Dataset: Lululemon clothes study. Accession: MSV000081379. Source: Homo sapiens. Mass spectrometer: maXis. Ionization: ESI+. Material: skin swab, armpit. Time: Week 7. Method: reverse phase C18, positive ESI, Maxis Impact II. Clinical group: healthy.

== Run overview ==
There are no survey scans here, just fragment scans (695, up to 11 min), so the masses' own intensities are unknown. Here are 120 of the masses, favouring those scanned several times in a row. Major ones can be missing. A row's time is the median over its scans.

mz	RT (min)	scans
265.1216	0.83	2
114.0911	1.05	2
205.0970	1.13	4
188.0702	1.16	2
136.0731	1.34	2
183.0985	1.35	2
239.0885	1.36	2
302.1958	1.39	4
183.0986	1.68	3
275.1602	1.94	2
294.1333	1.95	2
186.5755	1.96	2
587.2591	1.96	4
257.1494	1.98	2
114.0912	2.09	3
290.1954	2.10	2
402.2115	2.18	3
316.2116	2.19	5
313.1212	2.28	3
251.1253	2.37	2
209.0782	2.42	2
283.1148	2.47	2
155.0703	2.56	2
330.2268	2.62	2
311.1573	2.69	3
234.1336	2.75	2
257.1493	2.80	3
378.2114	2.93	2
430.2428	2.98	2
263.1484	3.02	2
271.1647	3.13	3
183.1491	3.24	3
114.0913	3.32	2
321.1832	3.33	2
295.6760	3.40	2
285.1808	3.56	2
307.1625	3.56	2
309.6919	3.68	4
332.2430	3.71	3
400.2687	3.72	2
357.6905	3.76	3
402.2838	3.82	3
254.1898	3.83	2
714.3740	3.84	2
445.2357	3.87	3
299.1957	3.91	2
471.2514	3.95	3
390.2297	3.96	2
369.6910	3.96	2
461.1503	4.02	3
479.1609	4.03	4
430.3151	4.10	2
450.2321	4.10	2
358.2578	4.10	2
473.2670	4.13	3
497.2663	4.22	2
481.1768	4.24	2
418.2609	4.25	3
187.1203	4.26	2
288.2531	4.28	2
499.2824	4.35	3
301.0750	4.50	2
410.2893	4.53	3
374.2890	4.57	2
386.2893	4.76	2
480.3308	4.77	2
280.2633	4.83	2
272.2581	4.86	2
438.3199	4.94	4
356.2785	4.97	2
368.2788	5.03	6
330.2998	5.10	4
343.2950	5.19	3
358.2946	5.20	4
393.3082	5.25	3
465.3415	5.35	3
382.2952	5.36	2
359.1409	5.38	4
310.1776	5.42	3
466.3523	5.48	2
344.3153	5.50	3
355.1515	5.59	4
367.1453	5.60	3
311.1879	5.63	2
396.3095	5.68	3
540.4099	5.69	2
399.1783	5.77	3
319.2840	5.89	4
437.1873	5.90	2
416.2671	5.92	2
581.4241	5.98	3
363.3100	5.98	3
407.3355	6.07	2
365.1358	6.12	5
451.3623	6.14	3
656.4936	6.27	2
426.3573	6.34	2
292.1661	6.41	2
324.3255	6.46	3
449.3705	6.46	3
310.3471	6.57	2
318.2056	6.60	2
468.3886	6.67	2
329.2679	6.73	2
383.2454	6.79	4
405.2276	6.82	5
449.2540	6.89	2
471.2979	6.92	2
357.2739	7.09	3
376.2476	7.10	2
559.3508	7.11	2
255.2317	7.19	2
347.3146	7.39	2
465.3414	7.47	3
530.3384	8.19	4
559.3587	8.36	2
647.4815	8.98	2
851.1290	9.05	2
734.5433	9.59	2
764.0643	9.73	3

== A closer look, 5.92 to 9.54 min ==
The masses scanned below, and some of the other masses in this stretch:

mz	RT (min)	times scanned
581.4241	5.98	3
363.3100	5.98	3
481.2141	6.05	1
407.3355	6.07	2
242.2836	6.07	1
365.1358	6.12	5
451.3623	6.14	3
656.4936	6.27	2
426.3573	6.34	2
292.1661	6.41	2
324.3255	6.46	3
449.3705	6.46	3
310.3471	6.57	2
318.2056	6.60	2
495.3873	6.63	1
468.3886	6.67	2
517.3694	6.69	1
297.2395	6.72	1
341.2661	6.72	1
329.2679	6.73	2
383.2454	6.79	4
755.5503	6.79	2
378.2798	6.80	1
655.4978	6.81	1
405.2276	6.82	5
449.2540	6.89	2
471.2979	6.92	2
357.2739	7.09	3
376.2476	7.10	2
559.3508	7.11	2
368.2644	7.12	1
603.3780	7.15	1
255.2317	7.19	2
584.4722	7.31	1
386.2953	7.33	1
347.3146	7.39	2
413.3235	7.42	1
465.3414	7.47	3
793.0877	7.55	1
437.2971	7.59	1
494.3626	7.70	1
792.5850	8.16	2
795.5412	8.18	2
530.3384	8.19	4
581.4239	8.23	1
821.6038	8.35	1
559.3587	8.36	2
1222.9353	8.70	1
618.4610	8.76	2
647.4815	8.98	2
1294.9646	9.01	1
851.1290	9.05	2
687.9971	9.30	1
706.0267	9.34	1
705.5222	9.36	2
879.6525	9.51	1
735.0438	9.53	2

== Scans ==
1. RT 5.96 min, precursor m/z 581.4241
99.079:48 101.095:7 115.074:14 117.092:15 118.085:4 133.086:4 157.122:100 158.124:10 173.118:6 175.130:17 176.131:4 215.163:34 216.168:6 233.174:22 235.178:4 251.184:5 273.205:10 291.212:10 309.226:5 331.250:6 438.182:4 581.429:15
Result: Ion C30H61O10+, likely [M+H]+ of C30H60O10; structure open. Estimated probability 0.83. Likely class: Organooxygen compounds.
Structure candidates, most likely first:
  C=CCOCC(C)OCC(C)OCC(C)OCC(C)OCC(C)OCC(C)OCC(C)OCC(C)OCC(C)O as [M+H]+ (in silico) 13%
  C=CCOC(C)COC(C)COC(C)COC(C)COC(C)COC(C)COC(C)COC(C)COC(C)CO as [M+H]+ (in silico) 4%
  PPG (10), CC(O)COC(C)COC(C)COC(C)COC(C)COC(C)COC(C)COC(C)COC(C)COC(C)CO as [M+H-H2O]+ 3%
  other 80%

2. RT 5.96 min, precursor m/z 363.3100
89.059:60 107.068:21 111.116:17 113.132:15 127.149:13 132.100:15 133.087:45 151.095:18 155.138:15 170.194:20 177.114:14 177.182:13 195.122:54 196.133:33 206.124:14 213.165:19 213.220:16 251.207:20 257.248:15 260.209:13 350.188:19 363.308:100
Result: The ion is C20H43O5+. A better scan would help confirm this.

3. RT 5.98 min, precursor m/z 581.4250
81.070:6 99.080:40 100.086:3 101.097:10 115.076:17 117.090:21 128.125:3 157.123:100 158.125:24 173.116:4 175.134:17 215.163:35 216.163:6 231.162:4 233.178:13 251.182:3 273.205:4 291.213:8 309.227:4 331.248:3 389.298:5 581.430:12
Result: Ion C30H61O10+, likely [M+H]+ of C30H60O10; structure open. Estimated probability 0.83. Likely class: Organooxygen compounds.
Structure candidates, most likely first:
  C=CCOCC(C)OCC(C)OCC(C)OCC(C)OCC(C)OCC(C)OCC(C)OCC(C)OCC(C)O as [M+H]+ (in silico) 13%
  C=CCOC(C)COC(C)COC(C)COC(C)COC(C)COC(C)COC(C)COC(C)COC(C)CO as [M+H]+ (in silico) 4%
  PPG (10), CC(O)COC(C)COC(C)COC(C)COC(C)COC(C)COC(C)COC(C)COC(C)COC(C)CO as [M+H-H2O]+ 3%
  other 80%

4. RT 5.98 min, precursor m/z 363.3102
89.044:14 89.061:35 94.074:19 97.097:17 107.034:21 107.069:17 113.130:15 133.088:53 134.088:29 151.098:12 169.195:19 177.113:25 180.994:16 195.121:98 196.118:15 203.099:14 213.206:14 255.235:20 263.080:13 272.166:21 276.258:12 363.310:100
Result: Tentatively 3,6,9,12-Tetraoxatetracosan-1-ol, CCCCCCCCCCCCOCCOCCOCCOCCO or a related isomer (C20H42O5, [M+H]+).

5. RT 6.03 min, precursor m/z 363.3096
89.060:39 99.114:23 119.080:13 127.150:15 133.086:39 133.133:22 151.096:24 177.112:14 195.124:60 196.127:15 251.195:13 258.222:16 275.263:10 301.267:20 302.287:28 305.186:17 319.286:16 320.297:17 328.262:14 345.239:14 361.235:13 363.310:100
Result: Tentatively 3,6,9,12-Tetraoxatetracosan-1-ol, CCCCCCCCCCCCOCCOCCOCCOCCO or a related isomer (C20H42O5, [M+H]+).

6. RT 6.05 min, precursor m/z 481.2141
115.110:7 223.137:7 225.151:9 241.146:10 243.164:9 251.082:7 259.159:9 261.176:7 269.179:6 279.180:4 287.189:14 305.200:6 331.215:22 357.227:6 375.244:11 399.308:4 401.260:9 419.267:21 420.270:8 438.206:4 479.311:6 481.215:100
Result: Precursor loses HNCO to 438.206, SO3 to 401.260.

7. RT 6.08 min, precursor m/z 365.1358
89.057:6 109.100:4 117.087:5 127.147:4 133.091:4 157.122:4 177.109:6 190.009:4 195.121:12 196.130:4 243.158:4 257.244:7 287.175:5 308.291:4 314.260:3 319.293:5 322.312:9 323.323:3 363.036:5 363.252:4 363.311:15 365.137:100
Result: Best ion formula, uncertain: C20H22NaO5+. This ion alone may not settle the call.

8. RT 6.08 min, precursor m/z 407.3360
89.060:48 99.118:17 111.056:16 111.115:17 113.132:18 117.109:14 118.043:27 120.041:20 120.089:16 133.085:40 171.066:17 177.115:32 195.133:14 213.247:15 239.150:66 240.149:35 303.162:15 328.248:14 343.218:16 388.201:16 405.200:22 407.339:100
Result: Tentatively Laureth-5, CCCCCCCCCCCCOCCOCCOCCOCCOCCO or a related isomer (C22H46O6, [M+H]+).

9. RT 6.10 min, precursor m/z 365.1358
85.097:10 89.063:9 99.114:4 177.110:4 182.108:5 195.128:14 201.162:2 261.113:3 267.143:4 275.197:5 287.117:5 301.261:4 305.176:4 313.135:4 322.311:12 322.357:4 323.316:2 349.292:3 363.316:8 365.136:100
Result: The ion is C20H22NaO5+. This ion alone may not settle the call.

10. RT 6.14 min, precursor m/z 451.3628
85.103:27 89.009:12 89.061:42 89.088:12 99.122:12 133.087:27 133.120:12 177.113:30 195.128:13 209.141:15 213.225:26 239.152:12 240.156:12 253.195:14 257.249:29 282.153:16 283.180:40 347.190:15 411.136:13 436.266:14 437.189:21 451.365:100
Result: Best ion formula, uncertain: C24H51O7+. Much of the strong signal is not assigned to this ion.

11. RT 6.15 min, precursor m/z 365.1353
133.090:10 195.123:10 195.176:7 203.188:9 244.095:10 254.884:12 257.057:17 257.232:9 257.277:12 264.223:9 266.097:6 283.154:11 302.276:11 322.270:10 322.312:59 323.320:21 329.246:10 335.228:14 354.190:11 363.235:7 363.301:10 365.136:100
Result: Best ion formula, uncertain: C20H22NaO5+. This ion alone may not settle the call. Much of the strong signal is not assigned to this ion.

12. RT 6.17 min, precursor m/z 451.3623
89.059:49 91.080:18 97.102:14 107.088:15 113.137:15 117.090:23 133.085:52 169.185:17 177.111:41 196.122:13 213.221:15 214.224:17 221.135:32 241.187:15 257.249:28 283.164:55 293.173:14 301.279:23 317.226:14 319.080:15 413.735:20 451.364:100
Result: Best ion formula, uncertain: C24H51O7+. Much of the strong signal is not assigned to this ion.

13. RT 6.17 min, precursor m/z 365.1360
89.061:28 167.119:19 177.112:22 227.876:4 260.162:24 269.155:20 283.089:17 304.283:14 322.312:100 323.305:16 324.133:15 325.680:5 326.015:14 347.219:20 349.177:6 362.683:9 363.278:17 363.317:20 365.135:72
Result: Best ion formula, uncertain: C20H22NaO5+. This ion alone may not settle the call. Much of the strong signal is not assigned to this ion.

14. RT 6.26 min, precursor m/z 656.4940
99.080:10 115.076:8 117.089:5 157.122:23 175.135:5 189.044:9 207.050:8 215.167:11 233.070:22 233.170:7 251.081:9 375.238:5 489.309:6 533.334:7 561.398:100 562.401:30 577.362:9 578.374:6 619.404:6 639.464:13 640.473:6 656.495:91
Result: Precursor loses NH3 to 639.464. Ion C33H70NO11+, likely [M+NH4]+ of C33H66O11; structure open. A better scan would help confirm this. Estimated probability 0.89.

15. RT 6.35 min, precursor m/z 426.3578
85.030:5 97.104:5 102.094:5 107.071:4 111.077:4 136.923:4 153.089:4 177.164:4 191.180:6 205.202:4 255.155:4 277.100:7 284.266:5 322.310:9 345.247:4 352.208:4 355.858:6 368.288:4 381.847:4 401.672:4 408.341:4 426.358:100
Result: Best ion formula, uncertain: C25H48NO4+. A better scan would help confirm this.

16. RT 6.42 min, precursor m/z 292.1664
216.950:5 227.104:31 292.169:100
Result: Best ion formula, uncertain: C18H23NNaO+. This ion alone may not settle the call.

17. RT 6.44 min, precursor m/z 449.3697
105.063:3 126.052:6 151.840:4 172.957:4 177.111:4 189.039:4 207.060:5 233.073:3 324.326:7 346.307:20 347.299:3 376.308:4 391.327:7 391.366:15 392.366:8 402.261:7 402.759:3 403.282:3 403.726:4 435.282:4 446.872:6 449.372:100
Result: Tentatively carboxymethyl-dimethyl-[3-(octadecanoylamino)propyl]azanium, CCCCCCCCCCCCCCCCCC(=O)NCCC[N+](C)(C)CC(=O)[O-] or a related isomer (C25H50N2O3, [M+Na]+). This ion alone may not settle the call. Estimated probability 0.55.

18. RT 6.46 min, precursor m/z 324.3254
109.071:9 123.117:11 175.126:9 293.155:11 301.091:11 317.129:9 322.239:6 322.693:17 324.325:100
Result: Best ion formula, uncertain: C21H42NO+. Possibly formed in the source.

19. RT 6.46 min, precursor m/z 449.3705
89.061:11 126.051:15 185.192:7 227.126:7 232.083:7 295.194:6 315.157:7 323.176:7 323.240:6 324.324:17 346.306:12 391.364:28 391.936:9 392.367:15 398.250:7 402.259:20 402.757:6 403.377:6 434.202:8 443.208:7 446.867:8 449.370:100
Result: The ion is C25H50N2NaO3+. This ion alone may not settle the call.

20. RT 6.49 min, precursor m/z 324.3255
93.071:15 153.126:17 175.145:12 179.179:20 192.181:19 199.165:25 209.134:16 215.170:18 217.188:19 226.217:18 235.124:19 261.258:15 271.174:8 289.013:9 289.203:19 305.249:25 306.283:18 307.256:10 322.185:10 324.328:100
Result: Best ion formula, uncertain: C21H42NO+. Possibly formed in the source.

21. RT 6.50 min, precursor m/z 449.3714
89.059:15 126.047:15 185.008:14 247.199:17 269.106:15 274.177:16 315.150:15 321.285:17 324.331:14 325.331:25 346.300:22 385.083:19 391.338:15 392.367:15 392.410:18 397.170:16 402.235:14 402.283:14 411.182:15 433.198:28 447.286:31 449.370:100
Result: Best ion formula, uncertain: C25H50N2NaO3+. This ion alone may not settle the call.

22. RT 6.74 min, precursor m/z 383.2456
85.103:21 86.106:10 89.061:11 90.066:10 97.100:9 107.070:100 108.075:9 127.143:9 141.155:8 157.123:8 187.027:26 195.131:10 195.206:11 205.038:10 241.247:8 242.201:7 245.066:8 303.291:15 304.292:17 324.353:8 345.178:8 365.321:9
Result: Precursor loses SO3 to 303.291. [M+H]+ of C18H38O6S; probably 2-(2-tetradecoxyethoxy)ethyl hydrogen sulfate, CCCCCCCCCCCCCCOCCOCCOS(=O)(=O)O or a near isomer. Estimated probability 0.70. Likely class: Organic sulfuric acids and derivatives. A better scan would help confirm this.

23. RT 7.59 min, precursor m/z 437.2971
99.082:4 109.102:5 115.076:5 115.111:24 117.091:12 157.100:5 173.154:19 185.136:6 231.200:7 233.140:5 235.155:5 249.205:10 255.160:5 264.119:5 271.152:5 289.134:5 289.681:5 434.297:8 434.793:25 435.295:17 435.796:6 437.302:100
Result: By mass alone: 109.102 C8H13+, 99.082 C6H11O+.

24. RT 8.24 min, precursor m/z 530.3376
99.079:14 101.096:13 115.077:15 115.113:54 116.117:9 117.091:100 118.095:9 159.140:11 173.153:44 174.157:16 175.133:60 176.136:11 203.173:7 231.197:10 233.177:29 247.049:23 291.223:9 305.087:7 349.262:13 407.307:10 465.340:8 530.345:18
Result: By mass alone: 115.077 C6H11O2+.

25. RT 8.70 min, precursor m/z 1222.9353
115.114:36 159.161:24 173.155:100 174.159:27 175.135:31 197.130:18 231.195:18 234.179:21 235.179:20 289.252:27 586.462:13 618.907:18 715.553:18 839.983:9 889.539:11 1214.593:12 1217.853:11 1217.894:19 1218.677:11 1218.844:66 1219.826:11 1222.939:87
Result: By mass alone: 159.161 C7H19N4+, 115.114 C7H15O+.

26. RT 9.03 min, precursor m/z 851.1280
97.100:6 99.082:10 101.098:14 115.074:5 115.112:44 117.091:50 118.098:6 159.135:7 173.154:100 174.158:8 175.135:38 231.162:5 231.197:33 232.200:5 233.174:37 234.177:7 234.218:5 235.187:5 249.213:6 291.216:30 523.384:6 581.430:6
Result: By mass alone: 118.098 C4H12N3O+, 97.100 C7H13+.

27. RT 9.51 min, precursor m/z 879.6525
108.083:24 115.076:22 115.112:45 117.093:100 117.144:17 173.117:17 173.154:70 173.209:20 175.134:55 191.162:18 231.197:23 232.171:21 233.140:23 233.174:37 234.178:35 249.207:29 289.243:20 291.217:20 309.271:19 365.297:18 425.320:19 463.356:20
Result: By mass alone: 117.093 C6H13O2+.

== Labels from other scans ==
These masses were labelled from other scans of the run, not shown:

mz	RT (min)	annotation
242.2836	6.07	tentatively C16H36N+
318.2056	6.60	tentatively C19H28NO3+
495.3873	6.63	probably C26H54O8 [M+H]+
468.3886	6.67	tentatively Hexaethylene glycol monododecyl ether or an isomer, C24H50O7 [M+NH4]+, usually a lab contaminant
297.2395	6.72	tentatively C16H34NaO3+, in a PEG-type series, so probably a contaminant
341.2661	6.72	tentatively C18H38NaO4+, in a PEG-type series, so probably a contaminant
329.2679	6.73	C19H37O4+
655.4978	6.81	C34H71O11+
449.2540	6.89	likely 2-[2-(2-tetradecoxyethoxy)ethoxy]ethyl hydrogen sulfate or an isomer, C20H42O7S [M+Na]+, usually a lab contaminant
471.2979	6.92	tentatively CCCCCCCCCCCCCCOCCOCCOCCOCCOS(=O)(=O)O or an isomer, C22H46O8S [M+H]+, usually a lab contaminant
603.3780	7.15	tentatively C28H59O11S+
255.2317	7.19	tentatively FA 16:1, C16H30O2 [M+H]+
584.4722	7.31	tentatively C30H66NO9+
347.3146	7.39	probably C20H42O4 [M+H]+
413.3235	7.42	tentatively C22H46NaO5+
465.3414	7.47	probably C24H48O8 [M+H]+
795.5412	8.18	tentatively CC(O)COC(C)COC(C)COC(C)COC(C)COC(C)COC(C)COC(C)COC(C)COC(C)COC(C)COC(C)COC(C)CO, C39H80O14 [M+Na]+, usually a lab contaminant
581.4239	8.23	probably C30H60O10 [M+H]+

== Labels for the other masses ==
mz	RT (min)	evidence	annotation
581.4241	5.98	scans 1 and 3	probably C30H60O10 [M+H]+
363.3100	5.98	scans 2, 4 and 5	tentatively 3,6,9,12-Tetraoxatetracosan-1-ol or an isomer, C20H42O5 [M+H]+, usually a lab contaminant
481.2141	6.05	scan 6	unknown
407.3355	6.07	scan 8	tentatively Laureth-5 or an isomer, C22H46O6 [M+H]+, usually a lab contaminant
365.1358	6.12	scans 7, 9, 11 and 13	tentatively C20H22NaO5+
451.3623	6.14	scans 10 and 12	tentatively C24H51O7+ (the spectrum may be mixed)
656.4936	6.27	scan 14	probably C33H66O11 [M+NH4]+
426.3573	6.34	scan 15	tentatively C25H48NO4+
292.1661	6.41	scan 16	tentatively C18H23NNaO+
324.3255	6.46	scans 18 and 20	tentatively C21H42NO+
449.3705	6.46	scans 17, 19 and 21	tentatively carboxymethyl-dimethyl-[3-(octadecanoylamino)propyl]azanium or an isomer, C25H50N2O3 [M+Na]+, usually a lab contaminant
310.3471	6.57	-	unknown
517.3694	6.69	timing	probably [M+Na]+ of the molecule that gives 495.3873 (C26H54O8)
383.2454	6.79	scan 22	likely 2-(2-tetradecoxyethoxy)ethyl hydrogen sulfate or an isomer, C18H38O6S [M+H]+, usually a lab contaminant
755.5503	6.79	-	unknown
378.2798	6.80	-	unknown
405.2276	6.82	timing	probably [M+Na]+ of the molecule that gives 383.2454 (C18H38O6S), usually a lab contaminant
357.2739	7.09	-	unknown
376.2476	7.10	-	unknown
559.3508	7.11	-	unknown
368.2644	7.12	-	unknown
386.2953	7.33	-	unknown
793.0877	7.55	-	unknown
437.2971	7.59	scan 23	unknown
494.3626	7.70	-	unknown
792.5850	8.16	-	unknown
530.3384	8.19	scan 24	unknown
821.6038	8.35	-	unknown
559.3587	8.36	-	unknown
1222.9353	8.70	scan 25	unknown
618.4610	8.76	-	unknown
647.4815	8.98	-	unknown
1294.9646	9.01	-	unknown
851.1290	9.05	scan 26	unknown
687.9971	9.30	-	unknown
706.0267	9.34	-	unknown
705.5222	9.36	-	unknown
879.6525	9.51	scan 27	unknown
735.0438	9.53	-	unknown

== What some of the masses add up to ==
- At 6.63 min, 2 masses probably come from one molecule, C26H54O8: 495.3873 [M+H]+ and 517.3694 [M+Na]+.
- At 6.79 min, 2 masses probably come from one molecule, likely 2-(2-tetradecoxyethoxy)ethyl hydrogen sulfate or an isomer (C18H38O6S), usually a lab contaminant: 383.2454 [M+H]+ and 405.2276 [M+Na]+.